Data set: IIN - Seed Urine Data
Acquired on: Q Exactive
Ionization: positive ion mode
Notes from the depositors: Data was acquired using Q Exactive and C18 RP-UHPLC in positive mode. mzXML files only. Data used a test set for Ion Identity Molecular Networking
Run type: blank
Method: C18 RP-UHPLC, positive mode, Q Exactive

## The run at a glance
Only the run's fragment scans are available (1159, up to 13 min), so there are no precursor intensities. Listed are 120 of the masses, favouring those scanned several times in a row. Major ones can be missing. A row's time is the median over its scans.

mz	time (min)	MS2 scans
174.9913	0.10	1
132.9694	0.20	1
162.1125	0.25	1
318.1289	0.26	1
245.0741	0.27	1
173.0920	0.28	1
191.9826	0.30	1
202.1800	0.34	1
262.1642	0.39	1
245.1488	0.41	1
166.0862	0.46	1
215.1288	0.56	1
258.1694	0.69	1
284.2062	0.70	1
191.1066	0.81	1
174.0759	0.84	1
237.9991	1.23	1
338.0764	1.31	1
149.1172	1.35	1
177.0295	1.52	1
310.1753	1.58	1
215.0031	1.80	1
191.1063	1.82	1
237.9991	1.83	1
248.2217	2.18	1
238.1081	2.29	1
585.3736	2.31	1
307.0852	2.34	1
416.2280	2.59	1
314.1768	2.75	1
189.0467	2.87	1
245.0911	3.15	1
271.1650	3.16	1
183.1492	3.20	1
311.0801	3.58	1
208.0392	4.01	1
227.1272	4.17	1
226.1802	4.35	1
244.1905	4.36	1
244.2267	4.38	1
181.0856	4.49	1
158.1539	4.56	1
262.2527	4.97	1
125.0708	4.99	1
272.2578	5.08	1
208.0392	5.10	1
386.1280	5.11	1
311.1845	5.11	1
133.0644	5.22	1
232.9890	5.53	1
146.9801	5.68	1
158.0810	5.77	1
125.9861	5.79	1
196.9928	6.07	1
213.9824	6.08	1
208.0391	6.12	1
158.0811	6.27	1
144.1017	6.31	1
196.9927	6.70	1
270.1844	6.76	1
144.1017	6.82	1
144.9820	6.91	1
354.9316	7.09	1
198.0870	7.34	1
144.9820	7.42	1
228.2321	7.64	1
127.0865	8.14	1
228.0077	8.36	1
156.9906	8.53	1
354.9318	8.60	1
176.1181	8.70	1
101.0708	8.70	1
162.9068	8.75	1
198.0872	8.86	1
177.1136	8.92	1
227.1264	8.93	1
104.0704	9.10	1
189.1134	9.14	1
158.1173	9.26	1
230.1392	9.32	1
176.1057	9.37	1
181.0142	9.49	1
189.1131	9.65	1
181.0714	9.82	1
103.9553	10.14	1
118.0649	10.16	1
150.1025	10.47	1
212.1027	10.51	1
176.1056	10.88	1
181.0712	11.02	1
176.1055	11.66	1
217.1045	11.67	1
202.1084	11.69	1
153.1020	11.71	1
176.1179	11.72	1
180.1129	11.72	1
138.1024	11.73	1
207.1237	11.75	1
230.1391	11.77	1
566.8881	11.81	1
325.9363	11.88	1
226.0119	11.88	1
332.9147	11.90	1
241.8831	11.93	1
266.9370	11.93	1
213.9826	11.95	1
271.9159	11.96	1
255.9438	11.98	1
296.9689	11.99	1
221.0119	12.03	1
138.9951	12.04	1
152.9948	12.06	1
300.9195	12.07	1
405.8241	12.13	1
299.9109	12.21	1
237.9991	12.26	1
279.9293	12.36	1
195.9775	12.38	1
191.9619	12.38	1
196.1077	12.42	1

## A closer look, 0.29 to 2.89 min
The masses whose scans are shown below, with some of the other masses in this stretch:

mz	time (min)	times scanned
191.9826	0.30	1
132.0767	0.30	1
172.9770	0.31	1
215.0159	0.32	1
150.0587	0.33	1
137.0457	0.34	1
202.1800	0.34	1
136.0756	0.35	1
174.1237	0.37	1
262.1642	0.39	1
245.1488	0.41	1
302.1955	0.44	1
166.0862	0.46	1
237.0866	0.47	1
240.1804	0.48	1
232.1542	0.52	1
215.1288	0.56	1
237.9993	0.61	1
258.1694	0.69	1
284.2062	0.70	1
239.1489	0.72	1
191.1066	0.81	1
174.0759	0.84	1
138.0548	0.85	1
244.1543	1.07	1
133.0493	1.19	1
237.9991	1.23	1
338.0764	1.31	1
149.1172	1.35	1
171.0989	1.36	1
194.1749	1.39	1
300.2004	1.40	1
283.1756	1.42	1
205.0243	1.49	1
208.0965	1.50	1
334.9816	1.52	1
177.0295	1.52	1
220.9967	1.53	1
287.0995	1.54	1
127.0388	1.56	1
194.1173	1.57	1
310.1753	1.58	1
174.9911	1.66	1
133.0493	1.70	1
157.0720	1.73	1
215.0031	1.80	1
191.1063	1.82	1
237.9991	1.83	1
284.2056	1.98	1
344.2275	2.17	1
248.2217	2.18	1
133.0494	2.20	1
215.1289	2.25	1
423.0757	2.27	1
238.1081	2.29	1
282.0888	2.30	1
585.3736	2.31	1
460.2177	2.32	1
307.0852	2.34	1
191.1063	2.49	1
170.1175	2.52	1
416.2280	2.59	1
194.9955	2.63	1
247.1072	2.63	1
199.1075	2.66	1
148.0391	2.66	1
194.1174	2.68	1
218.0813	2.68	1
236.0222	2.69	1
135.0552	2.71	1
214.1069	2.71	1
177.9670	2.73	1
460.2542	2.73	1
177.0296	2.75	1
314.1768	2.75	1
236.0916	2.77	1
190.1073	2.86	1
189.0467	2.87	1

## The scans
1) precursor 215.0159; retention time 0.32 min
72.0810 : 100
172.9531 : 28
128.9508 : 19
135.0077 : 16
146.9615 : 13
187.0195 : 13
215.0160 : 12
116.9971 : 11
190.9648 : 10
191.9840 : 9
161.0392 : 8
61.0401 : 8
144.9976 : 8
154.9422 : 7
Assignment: Tentative composition C6H8NaO7+. This spectrum alone may not be enough to confirm it. Some main peaks are unassigned, so the spectrum may be mixed.

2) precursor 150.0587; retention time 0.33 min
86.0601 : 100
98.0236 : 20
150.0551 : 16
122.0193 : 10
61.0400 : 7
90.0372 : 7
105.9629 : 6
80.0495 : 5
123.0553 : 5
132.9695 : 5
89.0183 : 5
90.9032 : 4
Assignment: Likely formula C5H11NO2S ([M+H]+, ion C5H12NO2S+). This scan alone may not settle the call.
Peaks: 80.0495: C5H6N+; 86.0601: C4H8NO+; 90.0372: C3H8NS+
Structure candidates for C5H11NO2S [M+H]+, most likely first: Methionine, CSCCC(N)C(=O)O: 46%; not listed: 54%

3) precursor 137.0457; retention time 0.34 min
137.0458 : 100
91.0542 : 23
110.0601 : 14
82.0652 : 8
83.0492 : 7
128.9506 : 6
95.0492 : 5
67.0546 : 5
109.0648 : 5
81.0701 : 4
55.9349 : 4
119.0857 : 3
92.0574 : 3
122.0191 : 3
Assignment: Tentative composition C5H5N4O+.

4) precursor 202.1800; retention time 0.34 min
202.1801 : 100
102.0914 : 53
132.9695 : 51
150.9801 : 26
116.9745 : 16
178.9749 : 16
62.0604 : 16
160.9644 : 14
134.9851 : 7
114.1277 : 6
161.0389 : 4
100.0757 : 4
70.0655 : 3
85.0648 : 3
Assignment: [M+H]+ of C11H23NO2; best candidate, uncertain: 4-Hydroxy-1-(2-hydroxyethyl)-2,2,6,6-tetramethylpiperidine, CC1(C)CC(O)CC(C)(C)N1CCO.

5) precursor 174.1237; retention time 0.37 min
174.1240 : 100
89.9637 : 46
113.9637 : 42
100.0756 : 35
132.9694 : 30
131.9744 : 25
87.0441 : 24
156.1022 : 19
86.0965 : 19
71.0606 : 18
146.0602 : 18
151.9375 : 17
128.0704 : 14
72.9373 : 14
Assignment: Composition C7H16N3O2+; not identified further. This scan alone may not settle the call.

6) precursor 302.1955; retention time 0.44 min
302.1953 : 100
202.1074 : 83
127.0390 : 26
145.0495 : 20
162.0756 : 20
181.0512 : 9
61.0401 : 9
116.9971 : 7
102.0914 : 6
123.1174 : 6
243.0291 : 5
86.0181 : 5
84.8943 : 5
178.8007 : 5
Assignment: Tentative composition C15H28NO5+. This scan alone may not settle the call.
Peaks: 102.0914: C5H12NO+; 123.1174: C9H15+; 127.0390: C6H7O3+; 145.0495: C6H9O4+; 162.0756: C6H12NO4+; 202.1074: C9H16NO4+; 302.1953: C15H28NO5+ precursor
Structure candidates for C15H27NO5 [M+H]+, most likely first: CC1(C)CC(O)CC(C)(C)N1CCOC(=O)CCC(=O)O: 36%; CC1(C)CC(OC(=O)CCC(=O)O)CC(C)(C)N1CCO: 3%; not listed: 61%

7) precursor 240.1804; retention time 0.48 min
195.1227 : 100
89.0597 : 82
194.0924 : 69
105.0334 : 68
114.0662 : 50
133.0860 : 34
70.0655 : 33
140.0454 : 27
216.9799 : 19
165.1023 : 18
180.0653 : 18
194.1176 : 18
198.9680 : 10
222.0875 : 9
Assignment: Composition C10H26NO5+; not identified further. This scan alone may not settle the call.

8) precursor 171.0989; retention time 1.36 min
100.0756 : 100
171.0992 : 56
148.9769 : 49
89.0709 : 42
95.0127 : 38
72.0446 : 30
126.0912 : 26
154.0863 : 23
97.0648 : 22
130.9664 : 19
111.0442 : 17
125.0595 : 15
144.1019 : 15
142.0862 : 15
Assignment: Composition C7H16NaO3+; not identified further. This ion alone may not settle the call. Some main peaks are unassigned, so the spectrum may be mixed.

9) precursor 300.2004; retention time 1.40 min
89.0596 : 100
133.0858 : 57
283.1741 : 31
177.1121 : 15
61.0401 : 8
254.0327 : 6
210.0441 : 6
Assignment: Likely Hexaethylene glycol, OCCOCCOCCOCCOCCOCCO (C12H26O7, [M+NH4]+).
Peaks: 89.0596: C4H9O2+ (*CCOCCO); 133.0858: C6H13O3+ (*CCOCCOCCO); 283.1741: C12H27O7+
Structure candidates for C12H26O7 [M+NH4]+, most likely first: Hexaethylene glycol, OCCOCCOCCOCCOCCOCCO: 75%; not listed: 25%

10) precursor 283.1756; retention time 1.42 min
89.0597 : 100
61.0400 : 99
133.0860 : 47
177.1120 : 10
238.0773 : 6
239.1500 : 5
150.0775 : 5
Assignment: [M+H]+ of C12H26O7; best candidate, uncertain: Hexaethylene glycol, OCCOCCOCCOCCOCCOCCO. This scan alone may not settle the call.
Peaks: 89.0597: C4H9O2+; 133.0860: C6H13O3+; 177.1120: C8H17O4+; 239.1500: C10H23O6+
Structure candidates for C12H26O7 [M+H]+, most likely first: Hexaethylene glycol, OCCOCCOCCOCCOCCOCCO: 52%; not listed: 48%

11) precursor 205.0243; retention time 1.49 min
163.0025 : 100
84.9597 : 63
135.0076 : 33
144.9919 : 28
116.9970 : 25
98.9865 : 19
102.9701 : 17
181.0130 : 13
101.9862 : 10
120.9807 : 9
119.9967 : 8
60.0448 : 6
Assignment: Probably not a sample metabolite as such: calcium adduct ion, CaC3H9N4O4+.

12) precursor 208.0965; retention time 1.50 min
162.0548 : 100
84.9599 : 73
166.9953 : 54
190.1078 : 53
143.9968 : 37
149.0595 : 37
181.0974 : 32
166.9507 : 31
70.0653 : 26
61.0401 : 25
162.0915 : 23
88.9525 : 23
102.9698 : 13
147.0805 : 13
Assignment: Tentative composition C11H14NO3+. This spectrum alone may not be enough to confirm it.

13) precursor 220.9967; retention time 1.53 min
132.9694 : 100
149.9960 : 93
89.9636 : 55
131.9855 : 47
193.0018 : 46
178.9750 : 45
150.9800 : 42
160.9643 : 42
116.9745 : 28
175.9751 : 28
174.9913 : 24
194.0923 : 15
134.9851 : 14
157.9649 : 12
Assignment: Reads as inorganic or metal-containing ion.

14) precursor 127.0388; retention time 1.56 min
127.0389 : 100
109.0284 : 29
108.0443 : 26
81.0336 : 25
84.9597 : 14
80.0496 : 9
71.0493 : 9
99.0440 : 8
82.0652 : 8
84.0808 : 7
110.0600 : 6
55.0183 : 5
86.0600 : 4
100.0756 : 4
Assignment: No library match. No formula scored well. Precursor loses H2O to 109.0284, CO to 99.0440, CH2O2 to 81.0336. By mass alone: 81.0336 C5H5O+, 71.0493 C4H7O+, 55.0183 C3H3O+.

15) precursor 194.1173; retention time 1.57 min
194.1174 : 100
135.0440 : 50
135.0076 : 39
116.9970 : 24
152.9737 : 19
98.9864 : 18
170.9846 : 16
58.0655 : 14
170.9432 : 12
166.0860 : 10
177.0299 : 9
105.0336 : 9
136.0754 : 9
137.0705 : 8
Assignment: Composition C11H16NO2+; not identified further.

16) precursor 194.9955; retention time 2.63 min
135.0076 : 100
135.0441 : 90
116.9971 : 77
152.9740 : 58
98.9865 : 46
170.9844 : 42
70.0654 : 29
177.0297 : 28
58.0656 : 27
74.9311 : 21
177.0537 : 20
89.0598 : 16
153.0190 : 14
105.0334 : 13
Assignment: Probably not a sample metabolite as such: calcium adduct ion, CaC2H8N4O2Cl+.

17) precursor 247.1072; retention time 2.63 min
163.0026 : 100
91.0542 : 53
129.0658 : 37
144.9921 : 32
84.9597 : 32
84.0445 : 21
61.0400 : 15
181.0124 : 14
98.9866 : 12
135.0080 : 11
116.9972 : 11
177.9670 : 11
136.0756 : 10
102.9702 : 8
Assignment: Composition C13H15N2O3+; not identified further.

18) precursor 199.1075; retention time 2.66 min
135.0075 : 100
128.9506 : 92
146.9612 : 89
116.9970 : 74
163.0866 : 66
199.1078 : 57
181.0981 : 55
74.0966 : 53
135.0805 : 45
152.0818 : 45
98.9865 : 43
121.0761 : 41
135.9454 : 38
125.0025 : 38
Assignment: Tentative composition C9H15N2O3+. This spectrum alone may not be enough to confirm it. Some main peaks are unassigned, so the spectrum may be mixed.

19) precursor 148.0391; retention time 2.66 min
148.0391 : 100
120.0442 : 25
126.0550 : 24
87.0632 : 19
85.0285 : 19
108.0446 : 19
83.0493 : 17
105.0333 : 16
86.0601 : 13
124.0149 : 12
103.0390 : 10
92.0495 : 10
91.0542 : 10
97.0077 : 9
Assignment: Likely formula C8H5NO2 ([M+H]+, ion C8H6NO2+).

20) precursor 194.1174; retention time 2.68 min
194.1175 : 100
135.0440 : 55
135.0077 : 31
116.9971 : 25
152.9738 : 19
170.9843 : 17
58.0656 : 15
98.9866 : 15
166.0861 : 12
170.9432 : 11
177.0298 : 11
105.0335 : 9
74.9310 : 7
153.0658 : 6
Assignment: Composition C11H16NO2+; not identified further.

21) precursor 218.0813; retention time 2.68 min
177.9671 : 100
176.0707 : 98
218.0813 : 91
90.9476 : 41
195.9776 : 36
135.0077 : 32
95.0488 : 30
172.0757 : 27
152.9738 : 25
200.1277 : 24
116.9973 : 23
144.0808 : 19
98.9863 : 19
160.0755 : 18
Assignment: Composition C12H12NO3+; not identified further. This scan alone may not settle the call.

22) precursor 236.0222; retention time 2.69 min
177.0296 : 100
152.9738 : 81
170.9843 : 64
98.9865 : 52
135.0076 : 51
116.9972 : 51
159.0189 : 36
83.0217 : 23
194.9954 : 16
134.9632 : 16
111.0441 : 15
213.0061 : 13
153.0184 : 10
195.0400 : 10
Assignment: Probably not a sample metabolite as such: calcium adduct ion, CaC7H8N4O3+.

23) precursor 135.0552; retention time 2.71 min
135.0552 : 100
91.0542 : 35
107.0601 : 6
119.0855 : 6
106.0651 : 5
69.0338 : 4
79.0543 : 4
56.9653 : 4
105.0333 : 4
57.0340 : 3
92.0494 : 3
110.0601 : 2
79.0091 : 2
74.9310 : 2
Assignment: Composition C7H7N2O+; not identified further.

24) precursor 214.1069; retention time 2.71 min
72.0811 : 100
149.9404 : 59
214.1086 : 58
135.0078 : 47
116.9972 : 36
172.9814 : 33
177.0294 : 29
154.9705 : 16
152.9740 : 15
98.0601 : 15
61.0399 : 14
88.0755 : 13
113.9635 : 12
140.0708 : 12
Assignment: Tentative composition C10H16NO4+.

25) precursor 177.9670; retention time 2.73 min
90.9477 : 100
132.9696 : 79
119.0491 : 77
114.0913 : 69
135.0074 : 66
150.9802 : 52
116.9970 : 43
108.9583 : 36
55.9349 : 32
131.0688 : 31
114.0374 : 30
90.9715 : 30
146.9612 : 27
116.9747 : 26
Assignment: Reads as inorganic or metal-containing ion.

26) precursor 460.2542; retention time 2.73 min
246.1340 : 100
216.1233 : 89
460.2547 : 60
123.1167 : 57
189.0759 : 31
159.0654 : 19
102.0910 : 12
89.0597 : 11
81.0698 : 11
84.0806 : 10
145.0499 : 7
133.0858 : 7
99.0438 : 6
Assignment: Tentative composition C22H38NO9+.
Peaks: 81.0698: C6H9+; 84.0806: C5H10N+; 89.0597: C4H9O2+; 99.0438: C5H7O2+; 102.0910: C5H12NO+; 123.1167: C9H15+; 133.0858: C6H13O3+; 145.0499: C6H9O4+; 159.0654: C7H11O4+; 189.0759: C8H13O5+; 216.1233: C10H18NO4+; 246.1340: C11H20NO5+; 460.2547: C22H38NO9+ precursor

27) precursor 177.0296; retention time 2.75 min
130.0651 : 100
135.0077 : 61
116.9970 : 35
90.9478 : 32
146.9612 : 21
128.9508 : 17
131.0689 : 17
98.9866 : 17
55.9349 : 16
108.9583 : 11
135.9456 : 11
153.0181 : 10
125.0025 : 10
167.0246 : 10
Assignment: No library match. No formula scored well.

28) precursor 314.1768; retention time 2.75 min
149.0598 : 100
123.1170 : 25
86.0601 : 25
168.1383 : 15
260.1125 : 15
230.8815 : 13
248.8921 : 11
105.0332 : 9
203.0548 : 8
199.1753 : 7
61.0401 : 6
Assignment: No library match. Ranked ion formulas (unconfirmed): C16H28NO3S+ 0.30. By mass alone: 123.1170 C9H15+, 86.0601 C4H8NO+.

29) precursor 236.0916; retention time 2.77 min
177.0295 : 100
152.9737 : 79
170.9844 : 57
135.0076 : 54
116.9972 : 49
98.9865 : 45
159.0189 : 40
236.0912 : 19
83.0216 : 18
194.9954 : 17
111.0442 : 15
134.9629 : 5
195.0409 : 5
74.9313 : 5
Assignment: Probably not a sample metabolite as such: calcium adduct ion, CaC6H18N3O4+.

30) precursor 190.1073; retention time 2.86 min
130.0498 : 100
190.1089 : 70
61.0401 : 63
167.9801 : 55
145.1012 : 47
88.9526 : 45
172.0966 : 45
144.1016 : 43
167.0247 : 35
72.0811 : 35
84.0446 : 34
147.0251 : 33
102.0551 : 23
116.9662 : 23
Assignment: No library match. No formula scored well. Precursor loses H2O to 172.0966, CH2O2 to 144.1016. By mass alone: 130.0498 C5H8NO3+, 102.0551 C4H8NO2+, 84.0446 C4H6NO+, 72.0811 C4H10N+.

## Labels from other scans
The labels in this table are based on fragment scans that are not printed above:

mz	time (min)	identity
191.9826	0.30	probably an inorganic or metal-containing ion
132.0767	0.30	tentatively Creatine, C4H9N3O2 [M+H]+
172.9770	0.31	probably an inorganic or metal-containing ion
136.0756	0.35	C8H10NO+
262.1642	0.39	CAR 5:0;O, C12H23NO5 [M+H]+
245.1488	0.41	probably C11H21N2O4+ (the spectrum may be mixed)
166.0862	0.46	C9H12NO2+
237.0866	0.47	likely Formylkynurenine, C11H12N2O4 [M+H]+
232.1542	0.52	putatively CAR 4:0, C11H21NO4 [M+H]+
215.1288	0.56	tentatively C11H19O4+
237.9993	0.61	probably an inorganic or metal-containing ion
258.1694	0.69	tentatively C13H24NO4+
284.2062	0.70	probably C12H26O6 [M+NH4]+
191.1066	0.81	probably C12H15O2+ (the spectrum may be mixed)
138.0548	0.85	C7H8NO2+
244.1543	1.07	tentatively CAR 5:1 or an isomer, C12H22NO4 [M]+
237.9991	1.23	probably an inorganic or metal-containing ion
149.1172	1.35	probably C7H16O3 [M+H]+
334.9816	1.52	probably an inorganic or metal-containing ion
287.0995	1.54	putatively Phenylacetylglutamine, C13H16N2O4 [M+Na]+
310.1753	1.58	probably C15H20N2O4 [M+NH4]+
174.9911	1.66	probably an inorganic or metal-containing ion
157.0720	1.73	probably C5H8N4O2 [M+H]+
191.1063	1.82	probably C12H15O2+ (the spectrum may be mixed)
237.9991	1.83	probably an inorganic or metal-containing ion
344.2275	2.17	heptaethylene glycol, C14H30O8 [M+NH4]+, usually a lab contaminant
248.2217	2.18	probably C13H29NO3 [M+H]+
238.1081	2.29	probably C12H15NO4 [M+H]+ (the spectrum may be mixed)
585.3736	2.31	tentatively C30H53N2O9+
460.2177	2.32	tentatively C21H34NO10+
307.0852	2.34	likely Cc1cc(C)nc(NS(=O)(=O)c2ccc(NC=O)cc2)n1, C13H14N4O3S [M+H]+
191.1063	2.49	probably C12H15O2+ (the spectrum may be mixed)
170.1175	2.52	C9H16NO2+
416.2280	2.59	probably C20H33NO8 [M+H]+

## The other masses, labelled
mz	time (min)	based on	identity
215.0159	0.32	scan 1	tentatively C6H8NaO7+ (the spectrum may be mixed)
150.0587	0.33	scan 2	probably C5H11NO2S [M+H]+
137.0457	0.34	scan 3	tentatively C5H5N4O+
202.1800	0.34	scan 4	tentatively 4-Hydroxy-1-(2-hydroxyethyl)-2,2,6,6-tetramethylpiperidine, C11H23NO2 [M+H]+, usually a lab contaminant
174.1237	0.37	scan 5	probably C7H16N3O2+
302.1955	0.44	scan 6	tentatively C15H28NO5+
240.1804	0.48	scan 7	probably C10H26NO5+
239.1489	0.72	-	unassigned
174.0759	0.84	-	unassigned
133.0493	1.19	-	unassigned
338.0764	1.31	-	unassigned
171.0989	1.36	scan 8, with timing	probably [M+Na]+ of the molecule that gives 149.1172 (C7H16O3)
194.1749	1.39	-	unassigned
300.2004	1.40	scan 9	likely Hexaethylene glycol, C12H26O7 [M+NH4]+, usually a lab contaminant
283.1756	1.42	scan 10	tentatively Hexaethylene glycol, C12H26O7 [M+H]+, usually a lab contaminant
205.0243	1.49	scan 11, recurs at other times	probably a calcium adduct ion (perhaps background, or a peak's tail)
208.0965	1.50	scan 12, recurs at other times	tentatively C11H14NO3+ (perhaps background, or a peak's tail)
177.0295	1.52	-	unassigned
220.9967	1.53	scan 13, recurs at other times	probably an inorganic or metal-containing ion (perhaps background, or a peak's tail)
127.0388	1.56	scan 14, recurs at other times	unassigned (perhaps background, or a peak's tail)
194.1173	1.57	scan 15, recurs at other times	probably C11H16NO2+ (perhaps background, or a peak's tail)
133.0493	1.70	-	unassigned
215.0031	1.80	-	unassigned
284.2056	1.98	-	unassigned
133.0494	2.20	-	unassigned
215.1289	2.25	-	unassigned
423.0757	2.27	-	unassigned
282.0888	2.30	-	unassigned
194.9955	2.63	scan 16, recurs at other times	probably a calcium adduct ion (perhaps background, or a peak's tail)
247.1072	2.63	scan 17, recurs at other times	probably C13H15N2O3+ (perhaps background, or a peak's tail)
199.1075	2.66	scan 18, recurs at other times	tentatively C9H15N2O3+ (the spectrum may be mixed) (perhaps background, or a peak's tail)
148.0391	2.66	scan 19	probably C8H5NO2 [M+H]+
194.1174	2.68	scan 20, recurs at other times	probably C11H16NO2+ (perhaps background, or a peak's tail)
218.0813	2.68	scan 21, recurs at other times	probably C12H12NO3+ (perhaps background, or a peak's tail)
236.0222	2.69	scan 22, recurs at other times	probably a calcium adduct ion (perhaps background, or a peak's tail)
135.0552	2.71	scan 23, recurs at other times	probably C7H7N2O+ (perhaps background, or a peak's tail)
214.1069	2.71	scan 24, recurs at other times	tentatively C10H16NO4+ (perhaps background, or a peak's tail)
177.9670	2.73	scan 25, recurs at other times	probably an inorganic or metal-containing ion (perhaps background, or a peak's tail)
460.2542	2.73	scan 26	tentatively C22H38NO9+
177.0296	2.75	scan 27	unassigned
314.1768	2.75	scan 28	unassigned
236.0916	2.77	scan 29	probably a calcium adduct ion
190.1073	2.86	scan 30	unassigned
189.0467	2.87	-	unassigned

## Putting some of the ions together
- At 1.35 min, 2 masses probably come from one molecule, C7H16O3: 149.1172 [M+H]+ and 171.0989 [M+Na]+.